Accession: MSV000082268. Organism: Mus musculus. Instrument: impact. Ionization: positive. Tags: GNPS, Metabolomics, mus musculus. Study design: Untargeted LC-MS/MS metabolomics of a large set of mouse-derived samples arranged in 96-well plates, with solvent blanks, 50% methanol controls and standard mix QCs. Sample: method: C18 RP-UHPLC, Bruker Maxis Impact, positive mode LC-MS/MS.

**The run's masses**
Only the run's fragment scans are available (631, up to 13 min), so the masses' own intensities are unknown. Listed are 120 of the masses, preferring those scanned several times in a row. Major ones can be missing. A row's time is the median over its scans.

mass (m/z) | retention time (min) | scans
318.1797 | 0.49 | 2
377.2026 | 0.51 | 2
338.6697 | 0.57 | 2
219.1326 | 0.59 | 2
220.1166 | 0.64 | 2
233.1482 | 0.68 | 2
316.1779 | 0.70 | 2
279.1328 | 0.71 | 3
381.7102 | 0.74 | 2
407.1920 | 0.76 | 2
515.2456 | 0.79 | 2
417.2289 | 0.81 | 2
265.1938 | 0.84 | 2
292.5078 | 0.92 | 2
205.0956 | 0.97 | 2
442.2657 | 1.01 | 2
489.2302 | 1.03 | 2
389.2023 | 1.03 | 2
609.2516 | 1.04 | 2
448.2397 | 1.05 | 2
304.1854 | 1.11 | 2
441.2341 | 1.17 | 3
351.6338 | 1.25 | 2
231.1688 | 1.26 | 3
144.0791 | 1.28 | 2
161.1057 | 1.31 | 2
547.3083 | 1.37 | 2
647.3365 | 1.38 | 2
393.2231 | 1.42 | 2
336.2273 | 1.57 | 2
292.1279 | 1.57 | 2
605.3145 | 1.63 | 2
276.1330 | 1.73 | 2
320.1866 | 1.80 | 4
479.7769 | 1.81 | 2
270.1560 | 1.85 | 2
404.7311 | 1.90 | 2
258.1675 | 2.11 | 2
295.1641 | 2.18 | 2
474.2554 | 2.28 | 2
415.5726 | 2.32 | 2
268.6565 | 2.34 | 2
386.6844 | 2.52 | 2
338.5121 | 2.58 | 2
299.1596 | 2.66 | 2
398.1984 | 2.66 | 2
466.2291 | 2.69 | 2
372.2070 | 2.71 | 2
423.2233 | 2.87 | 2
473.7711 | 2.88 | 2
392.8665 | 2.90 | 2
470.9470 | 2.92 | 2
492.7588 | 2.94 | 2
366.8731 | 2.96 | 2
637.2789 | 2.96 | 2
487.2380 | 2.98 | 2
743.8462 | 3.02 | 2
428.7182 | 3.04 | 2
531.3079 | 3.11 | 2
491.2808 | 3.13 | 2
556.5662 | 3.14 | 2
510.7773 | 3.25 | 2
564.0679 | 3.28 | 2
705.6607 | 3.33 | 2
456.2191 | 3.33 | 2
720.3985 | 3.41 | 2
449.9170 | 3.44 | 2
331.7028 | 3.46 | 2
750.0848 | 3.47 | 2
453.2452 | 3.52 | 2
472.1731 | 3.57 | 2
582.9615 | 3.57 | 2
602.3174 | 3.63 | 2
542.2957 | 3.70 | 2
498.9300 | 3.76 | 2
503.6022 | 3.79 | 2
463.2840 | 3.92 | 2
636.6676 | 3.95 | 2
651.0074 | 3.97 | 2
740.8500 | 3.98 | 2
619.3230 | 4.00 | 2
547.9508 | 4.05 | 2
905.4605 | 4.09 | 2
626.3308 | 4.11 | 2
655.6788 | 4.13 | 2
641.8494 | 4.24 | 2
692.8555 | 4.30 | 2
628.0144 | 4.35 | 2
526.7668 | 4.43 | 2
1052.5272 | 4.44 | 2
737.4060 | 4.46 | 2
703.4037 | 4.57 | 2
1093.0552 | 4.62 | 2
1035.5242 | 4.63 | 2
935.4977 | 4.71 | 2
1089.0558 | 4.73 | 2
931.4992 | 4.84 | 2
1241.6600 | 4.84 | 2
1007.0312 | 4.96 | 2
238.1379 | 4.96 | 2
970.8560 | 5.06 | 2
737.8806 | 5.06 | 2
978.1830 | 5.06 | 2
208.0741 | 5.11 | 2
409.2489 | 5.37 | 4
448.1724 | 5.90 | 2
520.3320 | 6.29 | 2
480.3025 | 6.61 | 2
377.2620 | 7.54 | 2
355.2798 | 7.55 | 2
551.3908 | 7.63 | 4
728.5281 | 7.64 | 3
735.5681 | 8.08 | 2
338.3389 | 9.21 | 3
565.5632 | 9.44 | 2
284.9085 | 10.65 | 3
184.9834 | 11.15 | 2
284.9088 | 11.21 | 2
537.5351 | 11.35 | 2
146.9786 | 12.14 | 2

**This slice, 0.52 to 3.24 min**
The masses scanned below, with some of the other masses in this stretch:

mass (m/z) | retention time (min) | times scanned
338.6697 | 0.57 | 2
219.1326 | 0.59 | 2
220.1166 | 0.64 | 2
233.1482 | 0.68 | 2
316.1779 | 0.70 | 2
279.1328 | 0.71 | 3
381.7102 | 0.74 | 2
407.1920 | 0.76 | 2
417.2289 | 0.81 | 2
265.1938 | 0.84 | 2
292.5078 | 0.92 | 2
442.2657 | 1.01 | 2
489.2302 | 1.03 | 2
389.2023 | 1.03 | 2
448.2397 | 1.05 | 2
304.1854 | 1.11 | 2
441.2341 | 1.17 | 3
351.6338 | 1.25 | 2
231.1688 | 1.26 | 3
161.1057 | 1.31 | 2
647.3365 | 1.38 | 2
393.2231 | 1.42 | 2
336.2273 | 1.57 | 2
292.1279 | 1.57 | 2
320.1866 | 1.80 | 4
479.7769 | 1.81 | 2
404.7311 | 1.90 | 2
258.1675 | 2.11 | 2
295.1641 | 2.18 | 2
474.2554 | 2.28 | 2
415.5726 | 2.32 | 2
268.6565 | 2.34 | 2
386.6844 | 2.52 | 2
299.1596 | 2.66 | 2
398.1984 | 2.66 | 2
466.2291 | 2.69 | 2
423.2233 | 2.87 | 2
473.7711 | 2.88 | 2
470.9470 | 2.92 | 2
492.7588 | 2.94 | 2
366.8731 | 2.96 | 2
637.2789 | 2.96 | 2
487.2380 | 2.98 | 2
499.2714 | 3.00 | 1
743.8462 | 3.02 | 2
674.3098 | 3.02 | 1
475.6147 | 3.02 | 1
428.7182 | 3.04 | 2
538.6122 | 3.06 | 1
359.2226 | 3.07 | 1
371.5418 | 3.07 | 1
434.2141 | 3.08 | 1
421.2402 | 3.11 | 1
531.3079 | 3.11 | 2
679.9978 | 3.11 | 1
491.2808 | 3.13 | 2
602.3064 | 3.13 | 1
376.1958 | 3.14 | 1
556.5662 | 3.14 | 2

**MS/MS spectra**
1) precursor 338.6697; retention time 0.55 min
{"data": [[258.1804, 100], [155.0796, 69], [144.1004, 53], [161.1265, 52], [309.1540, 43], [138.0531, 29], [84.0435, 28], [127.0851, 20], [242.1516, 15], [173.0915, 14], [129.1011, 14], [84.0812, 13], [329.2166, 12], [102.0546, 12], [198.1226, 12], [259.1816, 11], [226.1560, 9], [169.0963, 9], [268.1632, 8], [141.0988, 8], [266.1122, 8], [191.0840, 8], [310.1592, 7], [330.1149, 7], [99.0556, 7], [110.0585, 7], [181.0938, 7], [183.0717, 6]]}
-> Fragments with one fitting formula: 102.0546 C4H8NO2+, 99.0556 C4H7N2O+, 84.0812 C5H10N+. Formula: undetermined. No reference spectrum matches.

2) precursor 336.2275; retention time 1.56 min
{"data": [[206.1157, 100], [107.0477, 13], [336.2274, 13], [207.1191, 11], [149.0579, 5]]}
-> Likely formula C18H29N3O3 ([M+H]+, ion C18H30N3O3+).
Ranked candidates for C18H29N3O3 [M+H]+:
  CC(=O)NCCCCNCCCNC(=O)CCc1ccc(O)cc1 (in silico), p=22%
  other, p=78%
Fragment ions:
  m/z 107.0477 C7H7O+
  m/z 149.0579 C9H9O2+ loss of C9H21N3O
  m/z 206.1157 C12H16NO2+ loss of C6H14N2O
  m/z 336.2274 precursor

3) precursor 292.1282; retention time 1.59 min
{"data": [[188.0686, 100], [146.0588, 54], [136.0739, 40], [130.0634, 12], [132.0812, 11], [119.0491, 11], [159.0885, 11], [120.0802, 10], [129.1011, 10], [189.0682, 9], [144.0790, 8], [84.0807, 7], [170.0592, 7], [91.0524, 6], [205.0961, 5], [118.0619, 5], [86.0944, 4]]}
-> Composition C14H18N3O4+; not identified further. Class: Carboxylic acids and derivatives.
Fragment ions:
  m/z 84.0807 C5H10N+
  m/z 86.0944 C5H12N+
  m/z 91.0524 C7H7+
  m/z 119.0491 C8H7O+ loss of C6H11N3O3
  m/z 130.0634 C9H8N+ loss of C5H10N2O4
  m/z 132.0812 C9H10N+ loss of C5H8N2O4
  m/z 136.0739 C8H10NO+ loss of C6H8N2O3
  m/z 144.0790 C10H10N+ loss of C4H8N2O4
  m/z 146.0588 C9H8NO+ loss of C5H10N2O3
  m/z 159.0885 C10H11N2+ loss of C4H7NO4
  m/z 170.0592 C11H8NO+ loss of C3H10N2O3
  m/z 188.0686 C11H10NO2+ loss of C3H8N2O2
  m/z 205.0961 C11H13N2O2+ loss of C3H5NO2

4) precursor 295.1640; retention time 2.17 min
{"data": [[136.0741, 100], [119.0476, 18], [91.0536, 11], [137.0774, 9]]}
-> [M+H]+ of H-Tyr-Leu-OH (C15H22N2O4); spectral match. CC(C)CC(NC(=O)C(N)Cc1ccc(O)cc1)C(=O)O The isomer H-Tyr-Ile-OH (CCC(C)C(NC(=O)C(N)Cc1ccc(O)cc1)C(=O)O) fits about as well.
Fragment ions:
  m/z 91.0536 C7H7+
  m/z 119.0476 C8H7O+ loss of C7H16N2O3
  m/z 136.0741 C8H10NO+ loss of C7H13NO3

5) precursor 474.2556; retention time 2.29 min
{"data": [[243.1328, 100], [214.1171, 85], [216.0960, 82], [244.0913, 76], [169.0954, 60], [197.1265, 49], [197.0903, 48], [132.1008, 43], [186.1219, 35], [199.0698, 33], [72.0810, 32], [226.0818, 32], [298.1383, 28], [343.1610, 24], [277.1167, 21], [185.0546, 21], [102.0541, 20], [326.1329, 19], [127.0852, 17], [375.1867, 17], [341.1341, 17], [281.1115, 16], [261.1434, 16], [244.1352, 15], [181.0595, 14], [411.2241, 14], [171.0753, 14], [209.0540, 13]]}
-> Likely formula C20H35N5O8 ([M+H]+, ion C20H36N5O8+).
Ranked candidates for C20H35N5O8 [M+H]+:
  CC(C)CC(NC(=O)C(CCC(=O)O)NC(=O)C(CC(N)=O)NC(=O)C(N)C(C)C)C(=O)O (in silico), p=11%
  CCC(C)C(NC(=O)C(CCC(=O)O)NC(=O)C(CC(N)=O)NC(=O)C(N)C(C)C)C(=O)O (in silico), p=4%
  other, p=85%
Fragment ions:
  m/z 72.0810 C4H10N+
  m/z 102.0541 C4H8NO2+
  m/z 127.0852 C6H11N2O+
  m/z 132.1008 C6H14NO2+
  m/z 169.0954 C8H13N2O2+
  m/z 171.0753 C7H11N2O3+
  m/z 181.0595 C8H9N2O3+
  m/z 185.0546 C7H9N2O4+
  m/z 186.1219 C8H16N3O2+
  m/z 197.0903 C9H13N2O3+
  m/z 197.1265 C10H17N2O2+
  m/z 199.0698 C8H11N2O4+
  m/z 209.0540 C9H9N2O4+
  m/z 214.1171 C9H16N3O3+
  m/z 216.0960 C8H14N3O4+
  m/z 244.0913 C9H14N3O5+
  m/z 411.2241 C19H31N4O6+ loss of CH5NO2

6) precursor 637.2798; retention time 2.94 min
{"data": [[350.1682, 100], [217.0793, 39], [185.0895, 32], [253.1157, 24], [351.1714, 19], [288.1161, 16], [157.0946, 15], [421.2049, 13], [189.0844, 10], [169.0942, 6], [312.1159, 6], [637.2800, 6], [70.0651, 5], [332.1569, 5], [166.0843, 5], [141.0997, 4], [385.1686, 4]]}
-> Likely formula C28H40N6O11 ([M+H]+, ion C28H41N6O11+). Class: Polypeptides.
Ranked candidates for C28H40N6O11 [M+H]+:
  CC(NC(=O)C(CC(=O)O)NC(=O)C(N)C(C)O)C(=O)N1CCCC1C(=O)NC(CO)C(=O)NC(Cc1ccccc1)C(=O)O (in silico), p=10%
  other, p=90%
Fragment ions:
  m/z 70.0651 C4H8N+
  m/z 141.0997 C7H13N2O+
  m/z 157.0946 C7H13N2O2+
  m/z 166.0843 C9H12NO2+
  m/z 185.0895 C8H13N2O3+
  m/z 288.1161 C11H18N3O6+
  m/z 312.1159 C13H18N3O6+
  m/z 637.2800 precursor

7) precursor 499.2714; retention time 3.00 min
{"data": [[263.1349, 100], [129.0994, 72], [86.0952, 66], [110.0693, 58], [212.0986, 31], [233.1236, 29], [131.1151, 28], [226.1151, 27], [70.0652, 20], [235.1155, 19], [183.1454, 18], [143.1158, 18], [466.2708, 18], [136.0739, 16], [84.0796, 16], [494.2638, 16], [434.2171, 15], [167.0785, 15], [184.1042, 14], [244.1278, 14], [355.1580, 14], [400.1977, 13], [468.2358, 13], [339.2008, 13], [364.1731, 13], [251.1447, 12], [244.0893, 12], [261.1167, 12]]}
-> Fragments with one fitting formula: 86.0952 C5H12N+, 84.0796 C5H10N+, 70.0652 C4H8N+. Possible markers: 86.0952 (leucine or isoleucine immonium), 84.0796 (lysine or pipecolate immonium), 70.0652 (proline immonium). Formula: undetermined. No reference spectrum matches.

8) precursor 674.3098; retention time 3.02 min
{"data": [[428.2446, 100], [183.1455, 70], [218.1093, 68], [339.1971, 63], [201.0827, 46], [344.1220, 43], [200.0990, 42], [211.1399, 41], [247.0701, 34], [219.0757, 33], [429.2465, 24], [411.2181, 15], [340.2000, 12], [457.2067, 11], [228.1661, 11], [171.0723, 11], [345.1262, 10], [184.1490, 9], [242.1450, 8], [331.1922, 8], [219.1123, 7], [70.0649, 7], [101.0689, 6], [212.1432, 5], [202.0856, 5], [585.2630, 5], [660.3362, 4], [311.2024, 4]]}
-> Fragments with one fitting formula: 101.0689 C4H9N2O+, 70.0649 C4H8N+. Ranked ion formulas (unconfirmed): C26H44N9O12+ 0.15. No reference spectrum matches.

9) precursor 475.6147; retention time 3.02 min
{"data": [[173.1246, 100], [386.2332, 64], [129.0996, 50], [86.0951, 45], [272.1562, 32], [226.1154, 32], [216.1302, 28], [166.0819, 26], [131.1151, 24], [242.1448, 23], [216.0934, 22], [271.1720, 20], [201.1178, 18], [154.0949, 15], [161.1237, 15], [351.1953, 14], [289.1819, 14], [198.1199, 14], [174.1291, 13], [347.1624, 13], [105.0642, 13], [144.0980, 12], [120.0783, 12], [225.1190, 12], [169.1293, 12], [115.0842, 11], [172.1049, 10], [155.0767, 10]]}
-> Fragments with one fitting formula: 115.0842 C5H11N2O+, 86.0951 C5H12N+. Possible markers: 86.0951 (leucine or isoleucine immonium). Formula: undetermined. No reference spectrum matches.

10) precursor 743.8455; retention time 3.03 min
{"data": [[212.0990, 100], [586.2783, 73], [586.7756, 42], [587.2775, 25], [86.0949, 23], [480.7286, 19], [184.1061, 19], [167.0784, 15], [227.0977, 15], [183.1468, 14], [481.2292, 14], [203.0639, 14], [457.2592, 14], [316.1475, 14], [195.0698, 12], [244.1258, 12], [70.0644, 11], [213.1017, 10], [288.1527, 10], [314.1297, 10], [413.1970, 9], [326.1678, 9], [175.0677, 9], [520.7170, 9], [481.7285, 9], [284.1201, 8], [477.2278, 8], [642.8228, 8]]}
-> Fragments with one fitting formula: 86.0949 C5H12N+, 70.0644 C4H8N+. Possible markers: 86.0949 (leucine or isoleucine immonium). Formula: undetermined. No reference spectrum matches.

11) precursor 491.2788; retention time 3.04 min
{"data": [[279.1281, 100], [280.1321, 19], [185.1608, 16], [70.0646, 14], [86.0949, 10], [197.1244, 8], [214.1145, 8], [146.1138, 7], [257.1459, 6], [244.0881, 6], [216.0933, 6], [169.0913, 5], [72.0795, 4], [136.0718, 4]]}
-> Best ion formula, uncertain: C25H39N4O6+. A better scan would help confirm this.
Ranked candidates for C25H38N4O6 [M+H]+:
  tyrosyl-l-valyl-l-prolyl-l-leucine, CC(C)CC(NC(=O)C1CCCN1C(=O)C(NC(=O)C(N)Cc1ccc(O)cc1)C(C)C)C(=O)O, p=9%
  CCC(C)C(NC(=O)C1CCCN1C(=O)C(NC(=O)C(N)Cc1ccc(O)cc1)C(C)C)C(=O)O (in silico), p=3%
  other, p=88%
Fragment ions:
  m/z 70.0646 C4H8N+
  m/z 72.0795 C4H10N+
  m/z 86.0949 C5H12N+
  m/z 185.1608 C10H21N2O+
  m/z 214.1145 C9H16N3O3+
  m/z 216.0933 C8H14N3O4+
  m/z 244.0881 C9H14N3O5+

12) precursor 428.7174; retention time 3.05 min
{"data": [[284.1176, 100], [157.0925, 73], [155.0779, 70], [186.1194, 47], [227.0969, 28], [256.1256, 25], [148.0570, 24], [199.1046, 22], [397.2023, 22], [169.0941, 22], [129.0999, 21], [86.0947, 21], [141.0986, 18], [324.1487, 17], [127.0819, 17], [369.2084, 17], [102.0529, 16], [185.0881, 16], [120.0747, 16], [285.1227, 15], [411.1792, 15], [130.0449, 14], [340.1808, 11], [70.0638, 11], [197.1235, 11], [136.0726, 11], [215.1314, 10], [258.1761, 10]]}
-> Fragments with one fitting formula: 102.0529 C4H8NO2+, 86.0947 C5H12N+, 70.0638 C4H8N+. Possible markers: 86.0947 (leucine or isoleucine immonium). Formula: undetermined. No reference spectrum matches.

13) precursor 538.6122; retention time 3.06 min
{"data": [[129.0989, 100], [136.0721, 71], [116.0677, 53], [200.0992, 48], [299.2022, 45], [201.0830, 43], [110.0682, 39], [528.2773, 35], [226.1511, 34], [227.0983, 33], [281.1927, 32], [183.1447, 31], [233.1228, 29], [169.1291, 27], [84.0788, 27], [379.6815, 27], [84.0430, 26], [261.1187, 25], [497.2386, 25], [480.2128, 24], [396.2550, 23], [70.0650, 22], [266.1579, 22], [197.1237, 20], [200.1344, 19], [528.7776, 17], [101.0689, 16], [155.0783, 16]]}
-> Fragments with one fitting formula: 116.0677 C5H10NO2+, 101.0689 C4H9N2O+, 84.0788 C5H10N+, 70.0650 C4H8N+. Possible markers: 84.0788 (lysine or pipecolate immonium), 70.0650 (proline immonium). Formula: undetermined. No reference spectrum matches.

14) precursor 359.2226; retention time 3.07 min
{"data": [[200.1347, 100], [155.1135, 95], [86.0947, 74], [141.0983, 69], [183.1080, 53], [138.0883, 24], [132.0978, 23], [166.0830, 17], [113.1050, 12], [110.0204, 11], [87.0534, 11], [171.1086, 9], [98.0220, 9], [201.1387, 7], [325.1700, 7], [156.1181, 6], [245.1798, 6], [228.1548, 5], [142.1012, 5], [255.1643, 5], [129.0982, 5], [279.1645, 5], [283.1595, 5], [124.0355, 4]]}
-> Best ion formula, uncertain: C16H31N4O5+. A better scan would help confirm this.

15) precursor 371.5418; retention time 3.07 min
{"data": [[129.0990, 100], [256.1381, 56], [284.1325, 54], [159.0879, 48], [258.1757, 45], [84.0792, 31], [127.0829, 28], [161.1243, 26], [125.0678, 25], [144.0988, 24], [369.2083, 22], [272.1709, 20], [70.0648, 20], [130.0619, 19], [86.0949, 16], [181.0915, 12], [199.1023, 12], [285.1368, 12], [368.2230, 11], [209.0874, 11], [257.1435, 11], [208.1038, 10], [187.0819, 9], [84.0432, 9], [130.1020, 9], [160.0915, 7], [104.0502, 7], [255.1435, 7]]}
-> Fragments with one fitting formula: 86.0949 C5H12N+, 84.0792 C5H10N+, 70.0648 C4H8N+. Possible markers: 86.0949 (leucine or isoleucine immonium), 84.0792 (lysine or pipecolate immonium), 70.0648 (proline immonium). Formula: undetermined. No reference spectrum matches.

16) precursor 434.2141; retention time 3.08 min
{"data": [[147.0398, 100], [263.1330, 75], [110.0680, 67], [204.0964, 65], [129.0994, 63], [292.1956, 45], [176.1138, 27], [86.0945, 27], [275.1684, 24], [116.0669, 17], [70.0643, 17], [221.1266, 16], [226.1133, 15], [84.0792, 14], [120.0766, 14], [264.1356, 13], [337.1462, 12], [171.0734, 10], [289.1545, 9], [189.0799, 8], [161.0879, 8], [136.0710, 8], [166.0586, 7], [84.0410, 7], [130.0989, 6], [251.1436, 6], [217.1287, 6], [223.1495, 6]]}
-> Fragments with one fitting formula: 86.0945 C5H12N+, 84.0792 C5H10N+, 70.0643 C4H8N+. Possible markers: 86.0945 (leucine or isoleucine immonium), 70.0643 (proline immonium). Formula: undetermined. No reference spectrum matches.

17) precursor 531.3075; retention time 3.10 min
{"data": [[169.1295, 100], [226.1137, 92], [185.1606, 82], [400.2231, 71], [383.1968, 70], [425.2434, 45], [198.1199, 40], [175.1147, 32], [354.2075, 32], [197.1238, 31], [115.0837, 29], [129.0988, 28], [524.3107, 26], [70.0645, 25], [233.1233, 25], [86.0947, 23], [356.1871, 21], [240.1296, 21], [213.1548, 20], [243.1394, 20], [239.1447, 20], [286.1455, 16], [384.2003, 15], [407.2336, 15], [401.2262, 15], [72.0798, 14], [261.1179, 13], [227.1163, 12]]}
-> Fragments with one fitting formula: 115.0837 C5H11N2O+, 86.0947 C5H12N+, 72.0798 C4H10N+, 70.0645 C4H8N+. Possible markers: 86.0947 (leucine or isoleucine immonium), 70.0645 (proline immonium). Formula: undetermined. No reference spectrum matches.

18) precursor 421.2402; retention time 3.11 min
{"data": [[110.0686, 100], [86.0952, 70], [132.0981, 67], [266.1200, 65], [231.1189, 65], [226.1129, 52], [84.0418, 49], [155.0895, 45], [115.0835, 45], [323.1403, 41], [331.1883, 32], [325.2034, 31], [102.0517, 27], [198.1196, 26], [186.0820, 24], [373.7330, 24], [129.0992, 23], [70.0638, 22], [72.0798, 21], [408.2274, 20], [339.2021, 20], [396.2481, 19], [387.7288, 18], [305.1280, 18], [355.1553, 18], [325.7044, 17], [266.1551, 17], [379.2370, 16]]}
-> Fragments with one fitting formula: 86.0952 C5H12N+, 72.0798 C4H10N+, 70.0638 C4H8N+. Possible markers: 86.0952 (leucine or isoleucine immonium), 70.0638 (proline immonium). Formula: undetermined. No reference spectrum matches.

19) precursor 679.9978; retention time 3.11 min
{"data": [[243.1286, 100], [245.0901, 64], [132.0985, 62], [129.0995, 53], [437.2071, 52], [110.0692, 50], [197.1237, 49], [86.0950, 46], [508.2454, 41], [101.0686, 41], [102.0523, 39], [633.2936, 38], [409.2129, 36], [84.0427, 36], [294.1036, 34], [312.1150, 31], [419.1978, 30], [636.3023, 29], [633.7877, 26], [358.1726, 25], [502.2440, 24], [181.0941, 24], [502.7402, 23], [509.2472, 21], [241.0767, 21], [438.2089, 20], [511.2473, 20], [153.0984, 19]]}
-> Fragments with one fitting formula: 102.0523 C4H8NO2+, 101.0686 C4H9N2O+, 86.0950 C5H12N+. Possible markers: 86.0950 (leucine or isoleucine immonium). Formula: undetermined. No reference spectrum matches.

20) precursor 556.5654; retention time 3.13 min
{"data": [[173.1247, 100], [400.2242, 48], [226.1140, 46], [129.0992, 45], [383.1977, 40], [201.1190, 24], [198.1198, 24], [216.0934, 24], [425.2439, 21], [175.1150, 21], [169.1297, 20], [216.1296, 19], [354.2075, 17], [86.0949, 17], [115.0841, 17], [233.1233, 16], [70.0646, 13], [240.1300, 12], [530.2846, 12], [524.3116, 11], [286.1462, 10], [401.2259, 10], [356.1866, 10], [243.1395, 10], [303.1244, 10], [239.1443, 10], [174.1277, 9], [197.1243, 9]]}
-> Fragments with one fitting formula: 115.0841 C5H11N2O+, 86.0949 C5H12N+, 70.0646 C4H8N+. Possible markers: 86.0949 (leucine or isoleucine immonium). Formula: undetermined. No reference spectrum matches.

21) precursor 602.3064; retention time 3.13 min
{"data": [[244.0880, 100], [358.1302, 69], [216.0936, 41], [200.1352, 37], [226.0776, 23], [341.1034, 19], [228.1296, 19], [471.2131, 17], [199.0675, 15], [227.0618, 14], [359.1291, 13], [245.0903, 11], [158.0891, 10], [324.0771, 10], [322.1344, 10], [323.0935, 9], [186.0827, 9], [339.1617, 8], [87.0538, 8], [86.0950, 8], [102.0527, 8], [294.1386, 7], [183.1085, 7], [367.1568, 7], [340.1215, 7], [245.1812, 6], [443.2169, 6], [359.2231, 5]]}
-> Tentatively CC(C)CC(NC(=O)C(CC(C)C)NC(=O)C(CC(N)=O)NC(=O)C(CCC(=O)O)NC(=O)C(N)CC(N)=O)C(=O)O or a related isomer (C25H43N7O10, [M+H]+).
Ranked candidates for C25H43N7O10 [M+H]+:
  CC(C)CC(NC(=O)C(CC(C)C)NC(=O)C(CC(N)=O)NC(=O)C(CCC(=O)O)NC(=O)C(N)CC(N)=O)C(=O)O, p=18%
  CCC(C)C(NC(=O)C(CC(N)=O)NC(=O)C(CCC(=O)O)NC(=O)C(N)CC(N)=O)C(=O)NC(CC(C)C)C(=O)O (in silico), p=3%
  other, p=79%
Fragment ions:
  m/z 86.0950 C5H12N+
  m/z 87.0538 C3H7N2O+
  m/z 183.1085 C4H15N4O4+
  m/z 245.1812 C12H25N2O3+

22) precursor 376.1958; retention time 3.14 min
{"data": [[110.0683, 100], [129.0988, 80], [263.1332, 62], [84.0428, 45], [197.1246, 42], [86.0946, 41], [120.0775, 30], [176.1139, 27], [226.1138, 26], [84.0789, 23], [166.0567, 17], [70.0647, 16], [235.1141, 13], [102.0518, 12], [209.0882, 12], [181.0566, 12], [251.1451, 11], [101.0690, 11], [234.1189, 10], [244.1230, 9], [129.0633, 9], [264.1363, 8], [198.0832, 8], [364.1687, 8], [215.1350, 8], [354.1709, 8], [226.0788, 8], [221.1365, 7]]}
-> Fragments with one fitting formula: 101.0690 C4H9N2O+, 86.0946 C5H12N+, 84.0789 C5H10N+, 70.0647 C4H8N+. Possible markers: 86.0946 (leucine or isoleucine immonium), 84.0789 (lysine or pipecolate immonium), 70.0647 (proline immonium). Ranked ion formulas (unconfirmed): C18H26N5O4+ 0.09. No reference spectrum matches.

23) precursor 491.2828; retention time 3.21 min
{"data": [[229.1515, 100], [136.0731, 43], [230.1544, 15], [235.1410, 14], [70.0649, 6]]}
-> Composition C25H39N4O6+; not identified further. Class: Carboxylic acids and derivatives.
Fragment ions:
  m/z 70.0649 C4H8N+
  m/z 229.1515 C11H21N2O3+
  m/z 235.1410 C13H19N2O2+

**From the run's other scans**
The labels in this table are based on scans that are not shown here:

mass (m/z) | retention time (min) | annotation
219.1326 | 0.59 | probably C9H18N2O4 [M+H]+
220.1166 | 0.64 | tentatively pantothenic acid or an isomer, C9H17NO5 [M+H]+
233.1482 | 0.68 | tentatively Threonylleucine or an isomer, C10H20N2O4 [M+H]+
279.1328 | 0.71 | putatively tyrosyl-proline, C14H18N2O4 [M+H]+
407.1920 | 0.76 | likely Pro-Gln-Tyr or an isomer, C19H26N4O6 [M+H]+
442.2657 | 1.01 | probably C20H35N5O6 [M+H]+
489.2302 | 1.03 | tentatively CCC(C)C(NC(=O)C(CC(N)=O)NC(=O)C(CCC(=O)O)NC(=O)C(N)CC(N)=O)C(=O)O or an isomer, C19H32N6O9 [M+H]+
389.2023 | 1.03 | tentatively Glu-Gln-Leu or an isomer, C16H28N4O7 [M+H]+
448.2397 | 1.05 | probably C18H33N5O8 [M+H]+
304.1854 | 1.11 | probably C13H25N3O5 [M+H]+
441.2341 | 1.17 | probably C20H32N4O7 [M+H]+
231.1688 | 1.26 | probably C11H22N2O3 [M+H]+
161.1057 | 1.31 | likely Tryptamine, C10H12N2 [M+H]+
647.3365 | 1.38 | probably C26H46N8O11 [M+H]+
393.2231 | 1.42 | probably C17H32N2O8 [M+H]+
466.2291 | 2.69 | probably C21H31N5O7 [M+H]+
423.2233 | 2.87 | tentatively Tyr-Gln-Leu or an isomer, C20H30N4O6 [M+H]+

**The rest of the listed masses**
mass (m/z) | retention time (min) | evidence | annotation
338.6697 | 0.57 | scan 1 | unknown
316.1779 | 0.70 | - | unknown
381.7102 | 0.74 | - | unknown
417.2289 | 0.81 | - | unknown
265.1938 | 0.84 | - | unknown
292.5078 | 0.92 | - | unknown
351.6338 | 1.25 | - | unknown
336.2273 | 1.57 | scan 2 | probably C18H29N3O3 [M+H]+
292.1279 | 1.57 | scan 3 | C14H18N3O4+
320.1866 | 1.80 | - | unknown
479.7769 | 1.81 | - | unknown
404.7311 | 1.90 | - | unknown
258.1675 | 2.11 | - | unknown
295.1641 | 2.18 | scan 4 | putatively H-Tyr-Leu-OH or an isomer, C15H22N2O4 [M+H]+
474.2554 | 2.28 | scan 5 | probably C20H35N5O8 [M+H]+
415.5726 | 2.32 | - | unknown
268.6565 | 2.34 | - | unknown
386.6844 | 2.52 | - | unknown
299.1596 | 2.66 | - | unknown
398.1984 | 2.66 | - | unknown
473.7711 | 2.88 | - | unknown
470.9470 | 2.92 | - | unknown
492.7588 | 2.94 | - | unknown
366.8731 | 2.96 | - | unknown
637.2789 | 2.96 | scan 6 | probably C28H40N6O11 [M+H]+
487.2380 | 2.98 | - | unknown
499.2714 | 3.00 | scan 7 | unknown
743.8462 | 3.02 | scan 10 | unknown
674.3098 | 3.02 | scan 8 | unknown
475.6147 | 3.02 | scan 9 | unknown
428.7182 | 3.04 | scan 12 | unknown
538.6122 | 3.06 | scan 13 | unknown
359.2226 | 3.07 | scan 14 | tentatively C16H31N4O5+
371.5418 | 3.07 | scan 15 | unknown
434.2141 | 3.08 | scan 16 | unknown
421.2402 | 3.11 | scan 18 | unknown
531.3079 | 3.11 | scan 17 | unknown
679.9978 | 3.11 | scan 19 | unknown
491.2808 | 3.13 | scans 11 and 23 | tentatively C25H39N4O6+
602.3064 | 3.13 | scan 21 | tentatively CC(C)CC(NC(=O)C(CC(C)C)NC(=O)C(CC(N)=O)NC(=O)C(CCC(=O)O)NC(=O)C(N)CC(N)=O)C(=O)O or an isomer, C25H43N7O10 [M+H]+
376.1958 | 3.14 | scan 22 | unknown
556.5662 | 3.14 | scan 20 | unknown